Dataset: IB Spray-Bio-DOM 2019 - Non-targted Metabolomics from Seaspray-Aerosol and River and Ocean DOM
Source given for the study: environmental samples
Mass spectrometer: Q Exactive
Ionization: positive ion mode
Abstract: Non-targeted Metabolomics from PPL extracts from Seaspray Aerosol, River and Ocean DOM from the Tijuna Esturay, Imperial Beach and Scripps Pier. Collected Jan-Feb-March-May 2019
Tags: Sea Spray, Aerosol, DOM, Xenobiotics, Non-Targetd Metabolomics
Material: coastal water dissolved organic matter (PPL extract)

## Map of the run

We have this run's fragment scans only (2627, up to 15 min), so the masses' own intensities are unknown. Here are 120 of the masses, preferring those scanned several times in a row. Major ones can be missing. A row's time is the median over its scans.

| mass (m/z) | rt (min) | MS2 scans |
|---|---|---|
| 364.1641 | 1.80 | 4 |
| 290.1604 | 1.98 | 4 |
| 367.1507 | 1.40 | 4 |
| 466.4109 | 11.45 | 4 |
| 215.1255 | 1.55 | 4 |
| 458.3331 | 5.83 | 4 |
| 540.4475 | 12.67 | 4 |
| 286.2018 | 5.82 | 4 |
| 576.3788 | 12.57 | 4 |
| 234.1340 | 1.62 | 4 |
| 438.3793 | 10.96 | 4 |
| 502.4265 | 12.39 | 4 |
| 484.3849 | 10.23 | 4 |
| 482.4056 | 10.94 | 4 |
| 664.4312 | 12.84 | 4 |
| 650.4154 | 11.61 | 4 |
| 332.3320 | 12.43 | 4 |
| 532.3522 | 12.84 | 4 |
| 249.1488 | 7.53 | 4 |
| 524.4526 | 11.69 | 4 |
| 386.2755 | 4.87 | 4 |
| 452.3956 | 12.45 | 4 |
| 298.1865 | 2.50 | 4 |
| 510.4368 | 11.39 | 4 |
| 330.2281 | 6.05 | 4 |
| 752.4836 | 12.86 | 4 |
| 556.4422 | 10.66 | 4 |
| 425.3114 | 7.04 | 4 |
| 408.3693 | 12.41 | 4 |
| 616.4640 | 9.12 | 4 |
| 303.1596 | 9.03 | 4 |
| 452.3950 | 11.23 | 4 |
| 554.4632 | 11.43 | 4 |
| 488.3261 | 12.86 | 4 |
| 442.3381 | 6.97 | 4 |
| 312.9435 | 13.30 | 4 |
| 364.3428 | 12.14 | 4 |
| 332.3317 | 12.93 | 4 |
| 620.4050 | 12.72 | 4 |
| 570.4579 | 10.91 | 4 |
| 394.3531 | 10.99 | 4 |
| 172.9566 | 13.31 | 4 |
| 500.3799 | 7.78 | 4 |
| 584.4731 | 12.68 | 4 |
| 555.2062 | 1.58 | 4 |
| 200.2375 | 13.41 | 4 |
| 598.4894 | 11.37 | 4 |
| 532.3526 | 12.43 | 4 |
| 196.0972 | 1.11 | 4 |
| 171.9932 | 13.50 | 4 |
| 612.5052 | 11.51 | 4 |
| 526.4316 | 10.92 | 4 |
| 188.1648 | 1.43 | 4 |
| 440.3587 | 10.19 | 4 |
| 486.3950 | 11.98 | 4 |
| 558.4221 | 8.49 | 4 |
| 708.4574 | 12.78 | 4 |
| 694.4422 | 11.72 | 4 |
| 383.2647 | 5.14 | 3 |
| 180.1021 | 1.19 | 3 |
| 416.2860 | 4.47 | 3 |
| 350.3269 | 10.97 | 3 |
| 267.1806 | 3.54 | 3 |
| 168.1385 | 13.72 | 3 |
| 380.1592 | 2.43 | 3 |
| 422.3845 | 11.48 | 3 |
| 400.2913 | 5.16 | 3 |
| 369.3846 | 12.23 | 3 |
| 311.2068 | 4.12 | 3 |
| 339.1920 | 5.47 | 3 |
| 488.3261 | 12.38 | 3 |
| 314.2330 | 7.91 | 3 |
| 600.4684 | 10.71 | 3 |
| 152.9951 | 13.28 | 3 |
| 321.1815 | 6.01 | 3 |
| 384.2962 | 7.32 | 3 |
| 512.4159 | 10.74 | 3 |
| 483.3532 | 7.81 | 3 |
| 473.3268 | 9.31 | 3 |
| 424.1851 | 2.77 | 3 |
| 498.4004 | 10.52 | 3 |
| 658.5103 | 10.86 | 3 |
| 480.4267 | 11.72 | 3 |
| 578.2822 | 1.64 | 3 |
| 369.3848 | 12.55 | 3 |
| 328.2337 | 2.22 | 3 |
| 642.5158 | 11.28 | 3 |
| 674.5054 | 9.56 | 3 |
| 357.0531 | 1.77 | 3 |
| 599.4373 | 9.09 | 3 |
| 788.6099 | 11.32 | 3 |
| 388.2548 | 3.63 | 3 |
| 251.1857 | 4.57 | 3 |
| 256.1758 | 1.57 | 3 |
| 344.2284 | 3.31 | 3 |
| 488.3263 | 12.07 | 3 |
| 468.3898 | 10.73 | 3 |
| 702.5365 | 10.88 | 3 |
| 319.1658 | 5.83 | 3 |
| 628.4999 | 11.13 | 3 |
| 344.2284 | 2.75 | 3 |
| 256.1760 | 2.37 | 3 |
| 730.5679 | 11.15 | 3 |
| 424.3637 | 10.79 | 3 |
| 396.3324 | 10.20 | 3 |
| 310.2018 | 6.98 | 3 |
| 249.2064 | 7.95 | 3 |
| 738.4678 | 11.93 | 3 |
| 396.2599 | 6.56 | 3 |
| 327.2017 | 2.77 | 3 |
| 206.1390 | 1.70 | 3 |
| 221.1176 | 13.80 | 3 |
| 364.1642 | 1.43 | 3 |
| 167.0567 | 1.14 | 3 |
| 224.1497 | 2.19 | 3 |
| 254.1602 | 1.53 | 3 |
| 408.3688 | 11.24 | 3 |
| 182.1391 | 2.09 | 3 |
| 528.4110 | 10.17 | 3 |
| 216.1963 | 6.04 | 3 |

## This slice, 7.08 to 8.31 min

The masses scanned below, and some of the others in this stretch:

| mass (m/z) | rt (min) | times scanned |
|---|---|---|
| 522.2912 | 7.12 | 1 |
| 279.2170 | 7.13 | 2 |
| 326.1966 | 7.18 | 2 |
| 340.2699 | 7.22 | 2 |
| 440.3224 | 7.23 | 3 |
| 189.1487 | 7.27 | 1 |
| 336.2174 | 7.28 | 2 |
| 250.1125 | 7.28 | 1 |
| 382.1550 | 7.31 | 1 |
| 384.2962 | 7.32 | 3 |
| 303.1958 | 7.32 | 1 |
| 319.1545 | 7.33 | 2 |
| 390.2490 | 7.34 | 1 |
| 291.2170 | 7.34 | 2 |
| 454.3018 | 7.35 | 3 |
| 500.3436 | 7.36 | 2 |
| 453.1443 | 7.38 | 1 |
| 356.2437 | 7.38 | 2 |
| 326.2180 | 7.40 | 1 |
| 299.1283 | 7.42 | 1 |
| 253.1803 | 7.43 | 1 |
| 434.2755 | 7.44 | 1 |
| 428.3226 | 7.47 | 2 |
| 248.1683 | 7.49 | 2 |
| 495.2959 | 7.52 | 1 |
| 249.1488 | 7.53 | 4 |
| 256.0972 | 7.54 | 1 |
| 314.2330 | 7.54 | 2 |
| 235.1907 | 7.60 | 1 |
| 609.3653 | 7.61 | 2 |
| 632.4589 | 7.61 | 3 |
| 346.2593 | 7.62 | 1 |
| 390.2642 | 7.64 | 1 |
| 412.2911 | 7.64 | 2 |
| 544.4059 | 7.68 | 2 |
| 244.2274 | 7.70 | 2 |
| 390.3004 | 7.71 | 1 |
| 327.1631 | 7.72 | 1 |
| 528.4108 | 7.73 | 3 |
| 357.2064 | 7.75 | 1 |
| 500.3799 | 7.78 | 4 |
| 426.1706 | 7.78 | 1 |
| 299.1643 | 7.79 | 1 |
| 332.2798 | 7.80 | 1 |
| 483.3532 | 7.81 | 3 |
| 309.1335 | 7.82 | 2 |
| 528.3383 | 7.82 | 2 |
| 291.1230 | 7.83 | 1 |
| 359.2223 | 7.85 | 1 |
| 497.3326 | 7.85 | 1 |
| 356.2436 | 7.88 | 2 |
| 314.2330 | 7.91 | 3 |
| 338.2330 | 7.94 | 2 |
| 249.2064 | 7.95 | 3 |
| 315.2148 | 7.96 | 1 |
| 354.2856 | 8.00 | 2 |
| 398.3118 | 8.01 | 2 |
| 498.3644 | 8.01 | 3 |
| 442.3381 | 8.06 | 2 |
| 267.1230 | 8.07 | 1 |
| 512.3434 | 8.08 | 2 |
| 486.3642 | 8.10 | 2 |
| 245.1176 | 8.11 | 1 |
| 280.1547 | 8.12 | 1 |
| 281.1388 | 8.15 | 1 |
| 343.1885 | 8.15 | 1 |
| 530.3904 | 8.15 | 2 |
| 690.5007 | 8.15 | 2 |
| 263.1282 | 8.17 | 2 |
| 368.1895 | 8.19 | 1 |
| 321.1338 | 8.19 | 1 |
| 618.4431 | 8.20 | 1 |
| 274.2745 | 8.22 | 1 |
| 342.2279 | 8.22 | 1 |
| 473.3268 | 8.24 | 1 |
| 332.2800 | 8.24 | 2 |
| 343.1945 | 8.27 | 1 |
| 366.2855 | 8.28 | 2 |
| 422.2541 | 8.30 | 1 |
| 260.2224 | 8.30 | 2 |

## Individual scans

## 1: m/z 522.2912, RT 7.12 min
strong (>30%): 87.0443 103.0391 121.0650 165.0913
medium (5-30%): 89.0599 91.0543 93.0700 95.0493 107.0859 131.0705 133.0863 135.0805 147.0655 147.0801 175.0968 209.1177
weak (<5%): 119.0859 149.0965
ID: Ion C24H44NO11+, likely [M+NH4]+ of C24H40O11; structure open. (p = 0.99). Class: Phenol ethers.
Structure candidates for C24H40O11 [M+NH4]+, most likely first: O=C(O)COCCOCCOCCOCCOCCOCCOCCOCCOc1ccccc1 27% | something else 73%
Assigned peaks: 209.1177: C12H17O3+ | 175.0968: C8H15O4+ | 165.0913: C10H13O2+ | 149.0965: C10H13O+ | 147.0801: C10H11O+ | 147.0655: C6H11O4+ | 135.0805: C9H11O+ | 131.0705: C6H11O3+ | 121.0650: C8H9O+ | 119.0859: C9H11+ | 107.0859: C8H11+ | 103.0391: C4H7O3+ | 95.0493: C6H7O+ | 93.0700: C7H9+ | 91.0543: C7H7+ | 89.0599: C4H9O2+ | 87.0443: C4H7O2+

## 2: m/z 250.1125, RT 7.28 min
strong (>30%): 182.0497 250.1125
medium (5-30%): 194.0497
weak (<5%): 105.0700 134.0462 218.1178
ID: Ion formula C11H16N5S+; adduct and structure open. (p = 1.00).
Assigned peaks: 250.1125: precursor | 194.0497: C7H8N5S+ | 182.0497: C6H8N5S+ | 134.0462: C5H4N5+

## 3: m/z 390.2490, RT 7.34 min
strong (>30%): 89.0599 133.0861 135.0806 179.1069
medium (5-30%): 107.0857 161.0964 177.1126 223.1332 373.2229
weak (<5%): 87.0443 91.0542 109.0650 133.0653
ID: Ion C19H36NO7+, likely [M+NH4]+ of C19H32O7; structure open. (p = 0.93).
Structure candidates for C19H32O7 [M+NH4]+, most likely first: Cc1ccc(OCCOCCOCCOCCOCCOCCO)cc1 (in silico) 10% | Cc1cccc(OCCOCCOCCOCCOCCOCCO)c1 (in silico) 3% | something else 87%
Assigned peaks: 373.2229: C19H33O7+ | 179.1069: C11H15O2+ | 177.1126: C8H17O4+ | 161.0964: C11H13O+ | 135.0806: C9H11O+ | 107.0857: C8H11+ | 89.0599: C4H9O2+ | 87.0443: C4H7O2+

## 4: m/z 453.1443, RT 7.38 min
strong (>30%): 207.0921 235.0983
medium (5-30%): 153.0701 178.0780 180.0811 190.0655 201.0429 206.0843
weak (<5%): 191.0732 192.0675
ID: Ion formula C22H22ClN6O3+; adduct and structure open. (p = 0.93).
Assigned peaks: 235.0983: C14H11N4+ | 207.0921: C14H11N2+ | 206.0843: C14H10N2+• | 201.0429: C8H10ClN2O2+ | 190.0655: C14H8N+ | 180.0811: C13H10N+ | 153.0701: C12H9+

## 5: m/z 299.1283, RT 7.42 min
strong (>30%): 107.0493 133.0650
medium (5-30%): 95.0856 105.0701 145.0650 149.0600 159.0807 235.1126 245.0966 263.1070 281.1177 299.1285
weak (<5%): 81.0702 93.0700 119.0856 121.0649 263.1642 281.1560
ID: [M+H]+ of C18H18O4. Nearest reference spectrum Enterolactone, O=C1OCC(Cc2cccc(O)c2)C1Cc1cccc(O)c1; the fit is partial, so an isomer is as likely. Belongs to Lignans, neolignans and related compounds > Furanoid lignans.
Assigned peaks: 299.1285: precursor | 281.1177: C18H17O3+ | 263.1070: C18H15O2+ | 245.0966: C18H13O+ | 235.1126: C17H15O+ | 159.0807: C11H11O+ | 149.0600: C9H9O2+ | 145.0650: C10H9O+ | 133.0650: C9H9O+ | 121.0649: C8H9O+ | 107.0493: C7H7O+ | 105.0701: C8H9+

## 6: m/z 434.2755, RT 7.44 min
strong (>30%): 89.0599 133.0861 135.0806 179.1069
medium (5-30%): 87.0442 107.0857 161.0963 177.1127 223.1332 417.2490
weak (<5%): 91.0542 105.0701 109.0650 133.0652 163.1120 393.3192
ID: Ion C21H40NO8+, likely [M+NH4]+ of C21H36O8; structure open. (p = 0.92).
Assigned peaks: 417.2490: C21H37O8+ | 223.1332: C13H19O3+ | 179.1069: C11H15O2+ | 177.1127: C8H17O4+ | 161.0963: C11H13O+ | 135.0806: C9H11O+ | 133.0652: C9H9O+ | 107.0857: C8H11+ | 91.0542: C7H7+ | 89.0599: C4H9O2+ | 87.0442: C4H7O2+

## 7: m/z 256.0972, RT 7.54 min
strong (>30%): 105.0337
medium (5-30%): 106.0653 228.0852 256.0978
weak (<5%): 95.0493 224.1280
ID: Ion formula C15H14NO3+; adduct and structure open. (p = 1.00).
Assigned peaks: 256.0978: precursor | 106.0653: C7H8N+ | 105.0337: C7H5O+ | 95.0493: C6H7O+

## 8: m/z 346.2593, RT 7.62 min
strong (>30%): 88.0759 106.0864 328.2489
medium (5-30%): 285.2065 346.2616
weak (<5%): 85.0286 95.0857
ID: Level 3: related to the [M+H]+ ion of Lauryl diethanolamide, CCCCCCCCCCCC(=O)N(CCO)CCO, with +C2H2O2 (+58.0055 Da). Likely C18H35NO5, observed as [M+H]+. The formula is firmer than the structure.
Assigned peaks: 346.2616: precursor | 328.2489: C18H34NO4+ | 285.2065: C16H29O4+ | 106.0864: C4H12NO2+ | 95.0857: C7H11+ | 88.0759: C4H10NO+

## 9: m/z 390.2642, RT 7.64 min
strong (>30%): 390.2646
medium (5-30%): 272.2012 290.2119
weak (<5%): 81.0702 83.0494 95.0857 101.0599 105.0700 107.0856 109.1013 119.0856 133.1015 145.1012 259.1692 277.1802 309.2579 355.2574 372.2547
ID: Ion C23H36NO4+, likely [M+H]+ of C23H35NO4; structure open. (p = 0.84).
Assigned peaks: 390.2646: precursor | 372.2547: C23H34NO3+ | 290.2119: C18H28NO2+ | 277.1802: C17H25O3+ | 272.2012: C18H26NO+ | 259.1692: C17H23O2+ | 145.1012: C11H13+ | 119.0856: C9H11+ | 109.1013: C8H13+ | 107.0856: C8H11+ | 105.0700: C8H9+ | 101.0599: C5H9O2+ | 95.0857: C7H11+ | 83.0494: C5H7O+ | 81.0702: C6H9+

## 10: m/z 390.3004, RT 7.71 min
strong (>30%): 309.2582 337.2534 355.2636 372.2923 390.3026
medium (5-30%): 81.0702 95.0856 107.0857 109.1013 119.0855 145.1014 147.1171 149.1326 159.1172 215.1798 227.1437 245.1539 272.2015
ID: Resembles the [M+H]+ spectrum of 12-Ketolithocholic acid (CC(CCC(=O)O)C1CCC2C3CCC4CC(O)CCC4(C)C3CC(=O)C12C, m/z 391.2843); the precursor differs by +HN -O. Formula C24H39NO3, [M+H]+. Suggests O replaced by NH (such as acid to amide). The formula is firmer than the structure.
Assigned peaks: 390.3026: precursor | 355.2636: C24H35O2+ | 337.2534: C24H33O+ | 309.2582: C23H33+ | 272.2015: C18H26NO+ | 245.1539: C16H21O2+ | 215.1798: C16H23+ | 159.1172: C12H15+ | 149.1326: C11H17+ | 147.1171: C11H15+ | 145.1014: C11H13+ | 119.0855: C9H11+ | 109.1013: C8H13+ | 107.0857: C8H11+ | 95.0856: C7H11+ | 81.0702: C6H9+

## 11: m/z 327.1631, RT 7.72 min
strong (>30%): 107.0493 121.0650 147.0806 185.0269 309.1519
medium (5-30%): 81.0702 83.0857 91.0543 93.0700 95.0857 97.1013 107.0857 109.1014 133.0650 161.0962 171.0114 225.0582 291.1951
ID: Ion formula probably C17H27O4S+. (p = 0.76).
Assigned peaks: 309.1519: C17H25O3S+ | 225.0582: C11H13O3S+ | 185.0269: C8H9O3S+ | 171.0114: C7H7O3S+ | 161.0962: C11H13O+ | 147.0806: C10H11O+ | 133.0650: C9H9O+ | 121.0650: C8H9O+ | 109.1014: C8H13+ | 107.0857: C8H11+ | 107.0493: C7H7O+ | 97.1013: C7H13+ | 95.0857: C7H11+ | 93.0700: C7H9+ | 91.0543: C7H7+ | 83.0857: C6H11+ | 81.0702: C6H9+

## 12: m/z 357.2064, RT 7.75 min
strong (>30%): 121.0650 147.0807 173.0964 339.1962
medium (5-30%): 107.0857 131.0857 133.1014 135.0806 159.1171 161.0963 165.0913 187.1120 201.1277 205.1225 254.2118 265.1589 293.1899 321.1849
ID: Level 3: related to the [M+H]+ ion of 17alpha-Ethinylestradiol-3-methylether, C#CC1(O)CCC2C3CCc4cc(OC)ccc4C3CCC21C, with +CH2O2 (+46.0055 Da). Ion C22H29O4+, neutral C22H28O4. The link is tentative.
Assigned peaks: 339.1962: C22H27O3+ | 293.1899: C21H25O+ | 265.1589: C19H21O+ | 205.1225: C13H17O2+ | 187.1120: C13H15O+ | 173.0964: C12H13O+ | 165.0913: C10H13O2+ | 161.0963: C11H13O+ | 159.1171: C12H15+ | 147.0807: C10H11O+ | 135.0806: C9H11O+ | 131.0857: C10H11+ | 121.0650: C8H9O+ | 107.0857: C8H11+

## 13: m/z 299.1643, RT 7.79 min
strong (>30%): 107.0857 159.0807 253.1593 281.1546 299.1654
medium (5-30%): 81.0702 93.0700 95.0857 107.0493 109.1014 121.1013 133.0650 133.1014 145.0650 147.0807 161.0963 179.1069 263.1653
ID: Ion formula C19H23O3+; adduct and structure open. (p = 1.00). Class: Steroids and steroid derivatives.
Structure candidates for C19H22O3 [M+H]+, most likely first: CC12CCC3c4ccc(O)cc4CCC3C1CC=C2C(=O)O 9% | CC12C=CC(=O)C=C1C1CC1C1C2CCC2(C)C(=O)OCC12 4% | something else 87%
Assigned peaks: 299.1654: precursor | 281.1546: C19H21O2+ | 253.1593: C18H21O+ | 179.1069: C11H15O2+ | 161.0963: C11H13O+ | 159.0807: C11H11O+ | 147.0807: C10H11O+ | 145.0650: C10H9O+ | 133.0650: C9H9O+ | 121.1013: C9H13+ | 109.1014: C8H13+ | 107.0857: C8H11+ | 107.0493: C7H7O+ | 95.0857: C7H11+ | 93.0700: C7H9+ | 81.0702: C6H9+

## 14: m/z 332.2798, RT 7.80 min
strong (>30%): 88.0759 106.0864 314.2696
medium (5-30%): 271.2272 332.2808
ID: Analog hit: a known compound | O=C(CCCCCCCCCO)N(CCO)CCO | [M+H]+ | delta +56.0626 | +C4H8. Likely C18H37NO4, observed as [M+H]+. Reads as C4H8 more (longer chain). The link is tentative.
Assigned peaks: 332.2808: precursor | 314.2696: C18H36NO3+ | 271.2272: C16H31O3+ | 106.0864: C4H12NO2+ | 88.0759: C4H10NO+

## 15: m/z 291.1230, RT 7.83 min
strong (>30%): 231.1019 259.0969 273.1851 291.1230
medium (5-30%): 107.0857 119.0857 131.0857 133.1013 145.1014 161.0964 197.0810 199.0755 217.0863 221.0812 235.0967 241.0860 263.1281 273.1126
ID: Ion formula C16H19O5+; adduct and structure open. (p = 0.99).
Assigned peaks: 291.1230: precursor | 273.1126: C16H17O4+ | 263.1281: C15H19O4+ | 259.0969: C15H15O4+ | 241.0860: C15H13O3+ | 235.0967: C13H15O4+ | 231.1019: C14H15O3+ | 221.0812: C12H13O4+ | 217.0863: C13H13O3+ | 199.0755: C13H11O2+ | 197.0810: C10H13O4+ | 161.0964: C11H13O+ | 145.1014: C11H13+ | 131.0857: C10H11+ | 119.0857: C9H11+ | 107.0857: C8H11+

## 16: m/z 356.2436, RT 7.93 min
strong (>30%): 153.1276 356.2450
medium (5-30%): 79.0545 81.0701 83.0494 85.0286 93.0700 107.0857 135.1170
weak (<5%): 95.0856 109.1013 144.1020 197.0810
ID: Ion formula C19H34NO5+; adduct and structure open. (p = 0.92). Class: Fatty Acyls.
Assigned peaks: 356.2450: precursor | 153.1276: C10H17O+ | 144.1020: C7H14NO2+ | 135.1170: C10H15+ | 109.1013: C8H13+ | 107.0857: C8H11+ | 95.0856: C7H11+ | 93.0700: C7H9+ | 85.0286: C4H5O2+ | 83.0494: C5H7O+ | 81.0701: C6H9+ | 79.0545: C6H7+

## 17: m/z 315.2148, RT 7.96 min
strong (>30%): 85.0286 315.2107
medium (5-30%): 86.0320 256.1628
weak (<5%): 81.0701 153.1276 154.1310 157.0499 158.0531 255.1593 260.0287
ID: Low-mass fragments fit 85.0286 C4H5O2+. No confident formula. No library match.

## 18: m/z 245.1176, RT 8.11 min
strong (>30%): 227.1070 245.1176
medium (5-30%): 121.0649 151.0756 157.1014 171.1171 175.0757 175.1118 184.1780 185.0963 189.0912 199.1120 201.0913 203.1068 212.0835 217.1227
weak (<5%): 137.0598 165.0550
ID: Ion formula C15H17O3+; adduct and structure open. (p = 1.00).
Assigned peaks: 245.1176: precursor | 227.1070: C15H15O2+ | 217.1227: C14H17O2+ | 212.0835: C14H12O2+• | 203.1068: C13H15O2+ | 201.0913: C13H13O2+ | 199.1120: C14H15O+ | 189.0912: C12H13O2+ | 185.0963: C13H13O+ | 175.1118: C12H15O+ | 175.0757: C11H11O2+ | 171.1171: C13H15+ | 165.0550: C9H9O3+ | 157.1014: C12H13+ | 151.0756: C9H11O2+ | 137.0598: C8H9O2+ | 121.0649: C8H9O+

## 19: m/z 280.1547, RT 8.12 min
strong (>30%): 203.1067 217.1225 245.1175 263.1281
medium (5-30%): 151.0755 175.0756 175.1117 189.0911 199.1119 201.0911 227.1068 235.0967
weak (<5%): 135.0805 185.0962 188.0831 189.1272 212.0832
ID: Ion C15H22NO4+, likely [M+NH4]+ of C15H18O4; structure open. (p = 0.99).
Assigned peaks: 263.1281: C15H19O4+ | 245.1175: C15H17O3+ | 235.0967: C13H15O4+ | 227.1068: C15H15O2+ | 217.1225: C14H17O2+ | 203.1067: C13H15O2+ | 201.0911: C13H13O2+ | 199.1119: C14H15O+ | 189.0911: C12H13O2+ | 175.1117: C12H15O+ | 175.0756: C11H11O2+ | 151.0755: C9H11O2+

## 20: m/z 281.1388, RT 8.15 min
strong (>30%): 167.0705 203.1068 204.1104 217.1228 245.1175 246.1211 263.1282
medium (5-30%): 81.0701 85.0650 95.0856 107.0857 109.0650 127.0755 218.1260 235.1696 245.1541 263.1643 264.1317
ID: Ion formula C15H21O5+; adduct and structure open. (p = 1.00).
Structure candidates for C15H20O5 [M+H]+, most likely first: C=C1C(=O)OC2C1CCC(C)C1(CCC(=O)O1)C2(C)O 31% | C=C1CC2OC(=O)C(=C)C2C(O)C(O)C2(C)CCC1O2 5% | something else 64%
Assigned peaks: 263.1282: C15H19O4+ | 245.1175: C15H17O3+ | 217.1228: C14H17O2+ | 203.1068: C13H15O2+ | 167.0705: C9H11O3+ | 127.0755: C7H11O2+ | 109.0650: C7H9O+ | 107.0857: C8H11+ | 95.0856: C7H11+ | 85.0650: C5H9O+ | 81.0701: C6H9+

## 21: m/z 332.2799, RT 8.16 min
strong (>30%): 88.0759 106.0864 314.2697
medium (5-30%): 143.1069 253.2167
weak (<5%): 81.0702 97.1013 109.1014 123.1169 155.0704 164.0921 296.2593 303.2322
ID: Ion C18H38NO4+, likely [M+H]+ of C18H37NO4; structure open. (p = 0.97). Class: Fatty Acyls.
Structure candidates for C18H37NO4 [M+H]+, most likely first: O=C(CCCCCCCCCCCCCO)N(CCO)CCO (in silico) 7% | CCCCCCC(O)CCCCCCC(=O)N(CCO)CCO (in silico) 3% | something else 90%
Assigned peaks: 314.2697: C18H36NO3+ | 253.2167: C16H29O2+ | 164.0921: C6H14NO4+ | 155.0704: C8H11O3+ | 143.1069: C8H15O2+ | 106.0864: C4H12NO2+ | 97.1013: C7H13+ | 88.0759: C4H10NO+

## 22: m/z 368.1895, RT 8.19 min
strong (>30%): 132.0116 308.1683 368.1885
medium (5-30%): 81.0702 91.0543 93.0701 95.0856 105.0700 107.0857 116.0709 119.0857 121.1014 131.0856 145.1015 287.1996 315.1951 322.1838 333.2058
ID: Ion C19H30NO4S+, likely [M+H]+ of C19H29NO4S; structure open. (p = 0.86).
Assigned peaks: 368.1885: precursor | 322.1838: C18H28NO2S+ | 308.1683: C17H26NO2S+ | 145.1015: C11H13+ | 132.0116: C4H6NO2S+ | 131.0856: C10H11+ | 121.1014: C9H13+ | 119.0857: C9H11+ | 116.0709: C5H10NO2+ | 107.0857: C8H11+ | 105.0700: C8H9+ | 95.0856: C7H11+ | 93.0701: C7H9+ | 91.0543: C7H7+ | 81.0702: C6H9+

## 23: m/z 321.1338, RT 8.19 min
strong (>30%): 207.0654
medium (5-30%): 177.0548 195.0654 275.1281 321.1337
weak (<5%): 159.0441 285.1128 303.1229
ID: Putatively mycophenolic acid (C17H20O6, [M+H]+): c12c(C)c(OC)c(CC=C(C)CCC(=O)O)c(O)c1C(=O)OC2. Class: Isocoumarans.
Assigned peaks: 321.1337: precursor | 303.1229: C17H19O5+ | 285.1128: C17H17O4+ | 275.1281: C16H19O4+ | 207.0654: C11H11O4+ (piece *Cc1c(O)c2c(c(C)c1OC)COC2=O) | 195.0654: C10H11O4+ (piece *c1c(O)c2c(c(C)c1OC)COC2=O) | 177.0548: C10H9O3+ | 159.0441: C10H7O2+

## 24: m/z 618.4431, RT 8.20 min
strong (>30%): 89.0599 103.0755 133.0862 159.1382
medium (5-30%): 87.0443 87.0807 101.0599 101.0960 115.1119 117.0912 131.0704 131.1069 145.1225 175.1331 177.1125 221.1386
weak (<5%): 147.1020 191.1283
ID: Ion C29H64NO12+, likely [M+NH4]+ of C29H60O12; structure open. (p = 0.96). Class: Organooxygen compounds.
Assigned peaks: 221.1386: C10H21O5+ | 177.1125: C8H17O4+ | 175.1331: C9H19O3+ | 159.1382: C9H19O2+ | 147.1020: C7H15O3+ | 145.1225: C8H17O2+ | 131.1069: C7H15O2+ | 131.0704: C6H11O3+ | 117.0912: C6H13O2+ | 115.1119: C7H15O+ | 103.0755: C5H11O2+ | 101.0960: C6H13O+ | 101.0599: C5H9O2+ | 89.0599: C4H9O2+ | 87.0807: C5H11O+ | 87.0443: C4H7O2+

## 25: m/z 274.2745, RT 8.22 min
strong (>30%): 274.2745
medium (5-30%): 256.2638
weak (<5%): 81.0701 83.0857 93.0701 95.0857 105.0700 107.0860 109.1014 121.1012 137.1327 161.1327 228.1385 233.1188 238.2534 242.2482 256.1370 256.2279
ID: Ion C16H36NO2+, likely [M+H]+ of C16H35NO2; structure open. (p = 0.84).
Assigned peaks: 274.2745: precursor | 256.2638: C16H34NO+ | 242.2482: C15H32NO+ | 238.2534: C16H32N+ | 137.1327: C10H17+ | 121.1012: C9H13+ | 109.1014: C8H13+ | 107.0860: C8H11+ | 95.0857: C7H11+ | 93.0701: C7H9+ | 83.0857: C6H11+ | 81.0701: C6H9+

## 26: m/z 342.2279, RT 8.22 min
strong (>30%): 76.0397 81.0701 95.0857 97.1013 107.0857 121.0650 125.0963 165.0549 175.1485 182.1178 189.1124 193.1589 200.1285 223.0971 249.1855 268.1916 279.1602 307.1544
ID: A weak lead: FA 16:2;O2 amide of glycine, C18H31NO5, [M+H]+. (p = 0.52).
Assigned peaks: 279.1602: C16H23O4+ | 268.1916: C15H26NO3+ | 249.1855: C16H25O2+ | 200.1285: C10H18NO3+ | 193.1589: C13H21O+ | 189.1124: C9H17O4+ | 182.1178: C10H16NO2+ | 175.1485: C13H19+ | 165.0549: C9H9O3+ | 125.0963: C8H13O+ | 121.0650: C8H9O+ | 107.0857: C8H11+ | 97.1013: C7H13+ | 95.0857: C7H11+ | 81.0701: C6H9+ | 76.0397: C2H6NO2+

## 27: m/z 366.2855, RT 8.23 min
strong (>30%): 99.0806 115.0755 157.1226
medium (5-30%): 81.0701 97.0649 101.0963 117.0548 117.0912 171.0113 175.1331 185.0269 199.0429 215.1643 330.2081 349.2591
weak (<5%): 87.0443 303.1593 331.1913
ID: Ion C18H40NO6+, likely [M+NH4]+ of C18H36O6; structure open. (p = 0.94).
Assigned peaks: 349.2591: C18H37O6+ | 175.1331: C9H19O3+ | 157.1226: C9H17O2+ | 117.0912: C6H13O2+ | 117.0548: C5H9O3+ | 115.0755: C6H11O2+ | 101.0963: C6H13O+ | 99.0806: C6H11O+ | 97.0649: C6H9O+ | 81.0701: C6H9+

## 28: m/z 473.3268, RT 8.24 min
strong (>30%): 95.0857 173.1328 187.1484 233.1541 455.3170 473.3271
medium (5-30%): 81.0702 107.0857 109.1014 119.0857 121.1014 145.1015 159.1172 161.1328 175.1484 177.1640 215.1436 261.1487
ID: Level 3: related to the [M+H]+ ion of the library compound, C=C(C)C1CCC2(C(=O)O)CCC3(C)C(CCC4C5(C)CCC(=O)C(C)(C)C5C(O)CC43C)C12, with +O -CH2 (+1.9793 Da). Likely C29H44O5, observed as [M+H]+. The scaffold is a hypothesis.
Assigned peaks: 473.3271: precursor | 455.3170: C29H43O4+ | 233.1541: C15H21O2+ | 215.1436: C15H19O+ | 187.1484: C14H19+ | 177.1640: C13H21+ | 175.1484: C13H19+ | 173.1328: C13H17+ | 161.1328: C12H17+ | 159.1172: C12H15+ | 145.1015: C11H13+ | 121.1014: C9H13+ | 119.0857: C9H11+ | 109.1014: C8H13+ | 107.0857: C8H11+ | 95.0857: C7H11+ | 81.0702: C6H9+

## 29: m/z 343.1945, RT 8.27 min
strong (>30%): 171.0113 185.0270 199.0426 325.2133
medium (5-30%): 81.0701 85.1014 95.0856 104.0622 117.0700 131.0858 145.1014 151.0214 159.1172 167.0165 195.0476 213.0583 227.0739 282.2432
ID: Ion C18H31O4S+, likely [M+H]+ of C18H30O4S; structure open. (p = 0.97).
Structure candidates for C18H30O4S [M+H]+, most likely first: O=S(=O)(O)c1ccc(CCCCCCCCCCCCO)cc1 (in silico) 13% | something else 87%
Assigned peaks: 227.0739: C11H15O3S+ | 213.0583: C10H13O3S+ | 199.0426: C9H11O3S+ | 185.0270: C8H9O3S+ | 171.0113: C7H7O3S+ | 167.0165: C8H7O2S+ | 159.1172: C12H15+ | 151.0214: C8H7OS+ | 145.1014: C11H13+ | 131.0858: C10H11+ | 117.0700: C9H9+ | 95.0856: C7H11+ | 85.1014: C6H13+ | 81.0701: C6H9+

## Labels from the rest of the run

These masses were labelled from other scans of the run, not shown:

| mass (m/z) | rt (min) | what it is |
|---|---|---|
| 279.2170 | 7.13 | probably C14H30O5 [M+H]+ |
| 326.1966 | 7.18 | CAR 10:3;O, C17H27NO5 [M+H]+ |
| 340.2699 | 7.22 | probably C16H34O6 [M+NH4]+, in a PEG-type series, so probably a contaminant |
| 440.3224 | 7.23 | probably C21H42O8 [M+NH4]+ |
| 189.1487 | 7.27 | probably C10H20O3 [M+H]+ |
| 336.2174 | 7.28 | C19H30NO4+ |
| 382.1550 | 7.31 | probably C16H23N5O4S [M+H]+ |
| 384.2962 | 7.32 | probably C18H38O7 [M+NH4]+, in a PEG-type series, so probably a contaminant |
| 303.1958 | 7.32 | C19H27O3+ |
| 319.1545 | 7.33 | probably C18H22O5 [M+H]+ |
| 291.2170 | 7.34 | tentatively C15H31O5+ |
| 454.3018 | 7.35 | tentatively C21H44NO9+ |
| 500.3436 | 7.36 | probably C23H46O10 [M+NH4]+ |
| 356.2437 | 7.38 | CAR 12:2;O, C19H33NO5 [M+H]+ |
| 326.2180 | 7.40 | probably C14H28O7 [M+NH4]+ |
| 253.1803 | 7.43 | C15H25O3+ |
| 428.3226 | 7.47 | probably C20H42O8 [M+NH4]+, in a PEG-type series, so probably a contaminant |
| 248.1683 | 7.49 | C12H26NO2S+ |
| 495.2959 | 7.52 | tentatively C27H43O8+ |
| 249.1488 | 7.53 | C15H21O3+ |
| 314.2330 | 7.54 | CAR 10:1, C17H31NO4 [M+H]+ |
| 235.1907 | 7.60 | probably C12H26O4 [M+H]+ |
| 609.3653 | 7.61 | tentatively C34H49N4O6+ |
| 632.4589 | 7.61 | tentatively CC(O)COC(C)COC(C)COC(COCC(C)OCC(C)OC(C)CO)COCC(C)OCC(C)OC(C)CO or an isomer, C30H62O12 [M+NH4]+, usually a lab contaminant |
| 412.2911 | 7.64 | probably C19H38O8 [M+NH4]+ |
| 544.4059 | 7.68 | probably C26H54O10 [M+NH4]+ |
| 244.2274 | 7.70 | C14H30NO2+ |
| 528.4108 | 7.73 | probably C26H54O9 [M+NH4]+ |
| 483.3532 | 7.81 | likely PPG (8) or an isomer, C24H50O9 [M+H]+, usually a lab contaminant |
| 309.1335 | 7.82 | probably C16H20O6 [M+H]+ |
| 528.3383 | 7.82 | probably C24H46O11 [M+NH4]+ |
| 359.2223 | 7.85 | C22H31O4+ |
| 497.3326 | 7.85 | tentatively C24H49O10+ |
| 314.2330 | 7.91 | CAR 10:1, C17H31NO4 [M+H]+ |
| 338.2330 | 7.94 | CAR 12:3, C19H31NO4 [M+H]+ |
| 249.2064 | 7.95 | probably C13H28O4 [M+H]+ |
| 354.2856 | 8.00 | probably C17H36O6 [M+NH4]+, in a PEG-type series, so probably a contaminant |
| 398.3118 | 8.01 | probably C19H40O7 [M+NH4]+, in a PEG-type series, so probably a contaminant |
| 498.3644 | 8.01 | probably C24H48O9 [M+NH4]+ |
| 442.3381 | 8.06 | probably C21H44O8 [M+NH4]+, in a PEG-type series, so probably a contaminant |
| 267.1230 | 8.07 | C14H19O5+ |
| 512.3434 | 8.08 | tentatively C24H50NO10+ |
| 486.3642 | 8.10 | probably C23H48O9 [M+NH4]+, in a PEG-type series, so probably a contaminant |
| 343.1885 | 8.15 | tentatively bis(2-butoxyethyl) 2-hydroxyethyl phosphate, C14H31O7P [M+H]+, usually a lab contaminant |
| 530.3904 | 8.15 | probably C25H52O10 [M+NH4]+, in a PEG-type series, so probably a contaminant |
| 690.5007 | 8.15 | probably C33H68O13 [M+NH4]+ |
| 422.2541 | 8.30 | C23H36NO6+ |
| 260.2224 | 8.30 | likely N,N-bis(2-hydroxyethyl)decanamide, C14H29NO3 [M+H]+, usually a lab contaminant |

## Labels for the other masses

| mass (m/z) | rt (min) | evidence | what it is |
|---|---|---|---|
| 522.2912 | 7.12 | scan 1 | probably C24H40O11 [M+NH4]+ |
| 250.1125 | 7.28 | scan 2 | C11H16N5S+ |
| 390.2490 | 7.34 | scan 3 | probably C19H32O7 [M+NH4]+ |
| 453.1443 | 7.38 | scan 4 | C22H22ClN6O3+ |
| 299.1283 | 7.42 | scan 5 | tentatively Enterolactone or an isomer, C18H18O4 [M+H]+ |
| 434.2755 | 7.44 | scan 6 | probably C21H36O8 [M+NH4]+ |
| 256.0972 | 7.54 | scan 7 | C15H14NO3+ |
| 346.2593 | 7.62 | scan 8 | probably C18H35NO5 [M+H]+ |
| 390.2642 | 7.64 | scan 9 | probably C23H35NO4 [M+H]+ |
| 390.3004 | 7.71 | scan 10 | probably C24H39NO3 [M+H]+ |
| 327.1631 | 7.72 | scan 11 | tentatively C17H27O4S+ |
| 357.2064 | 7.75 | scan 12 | probably C22H28O4 [M+H]+ |
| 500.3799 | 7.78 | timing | probably [M+NH4]+ of the molecule that gives 483.3532 (likely PPG (8) or an isomer), usually a lab contaminant |
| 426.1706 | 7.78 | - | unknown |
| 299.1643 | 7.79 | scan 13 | C19H23O3+ |
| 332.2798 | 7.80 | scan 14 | probably C18H37NO4 [M+H]+ |
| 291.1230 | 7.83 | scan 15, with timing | probably [M+H-H2O]+ of the molecule that gives 309.1335 (C16H20O6) |
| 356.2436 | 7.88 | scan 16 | C19H34NO5+ |
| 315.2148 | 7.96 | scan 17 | unknown |
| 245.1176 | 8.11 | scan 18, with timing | probably [M+H-H2O]+ of the molecule that gives 280.1547 (C15H18O4) |
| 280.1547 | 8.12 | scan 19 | probably C15H18O4 [M+NH4]+ |
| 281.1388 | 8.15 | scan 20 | C15H21O5+ |
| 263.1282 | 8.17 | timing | probably [M+H]+ of the molecule that gives 280.1547 (C15H18O4) |
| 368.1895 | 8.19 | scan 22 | probably C19H29NO4S [M+H]+ |
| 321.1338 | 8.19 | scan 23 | putatively mycophenolic acid, C17H20O6 [M+H]+ |
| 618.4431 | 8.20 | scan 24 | probably C29H60O12 [M+NH4]+, in a PEG-type series, so probably a contaminant |
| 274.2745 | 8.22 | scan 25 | probably C16H35NO2 [M+H]+ |
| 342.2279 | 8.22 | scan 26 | tentatively FA 16:2;O2 amide of glycine, C18H31NO5 [M+H]+ |
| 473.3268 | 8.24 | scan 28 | probably C29H44O5 [M+H]+ |
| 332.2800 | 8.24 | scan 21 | probably C18H37NO4 [M+H]+ |
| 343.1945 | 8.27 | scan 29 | probably C18H30O4S [M+H]+ |
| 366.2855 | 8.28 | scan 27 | probably C18H36O6 [M+NH4]+ |

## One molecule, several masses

- At 7.81 min, 2 masses probably come from one molecule, likely PPG (8) or an isomer (C24H50O9), usually a lab contaminant: 483.3532 [M+H]+ and 500.3799 [M+NH4]+.
- At 7.82 min, 2 masses probably come from one molecule, C16H20O6: 309.1335 [M+H]+ and 291.1230 [M+H-H2O]+.
- At 8.12 min, 3 masses probably come from one molecule, C15H18O4: 280.1547 [M+NH4]+, 263.1282 [M+H]+ and 245.1176 [M+H-H2O]+.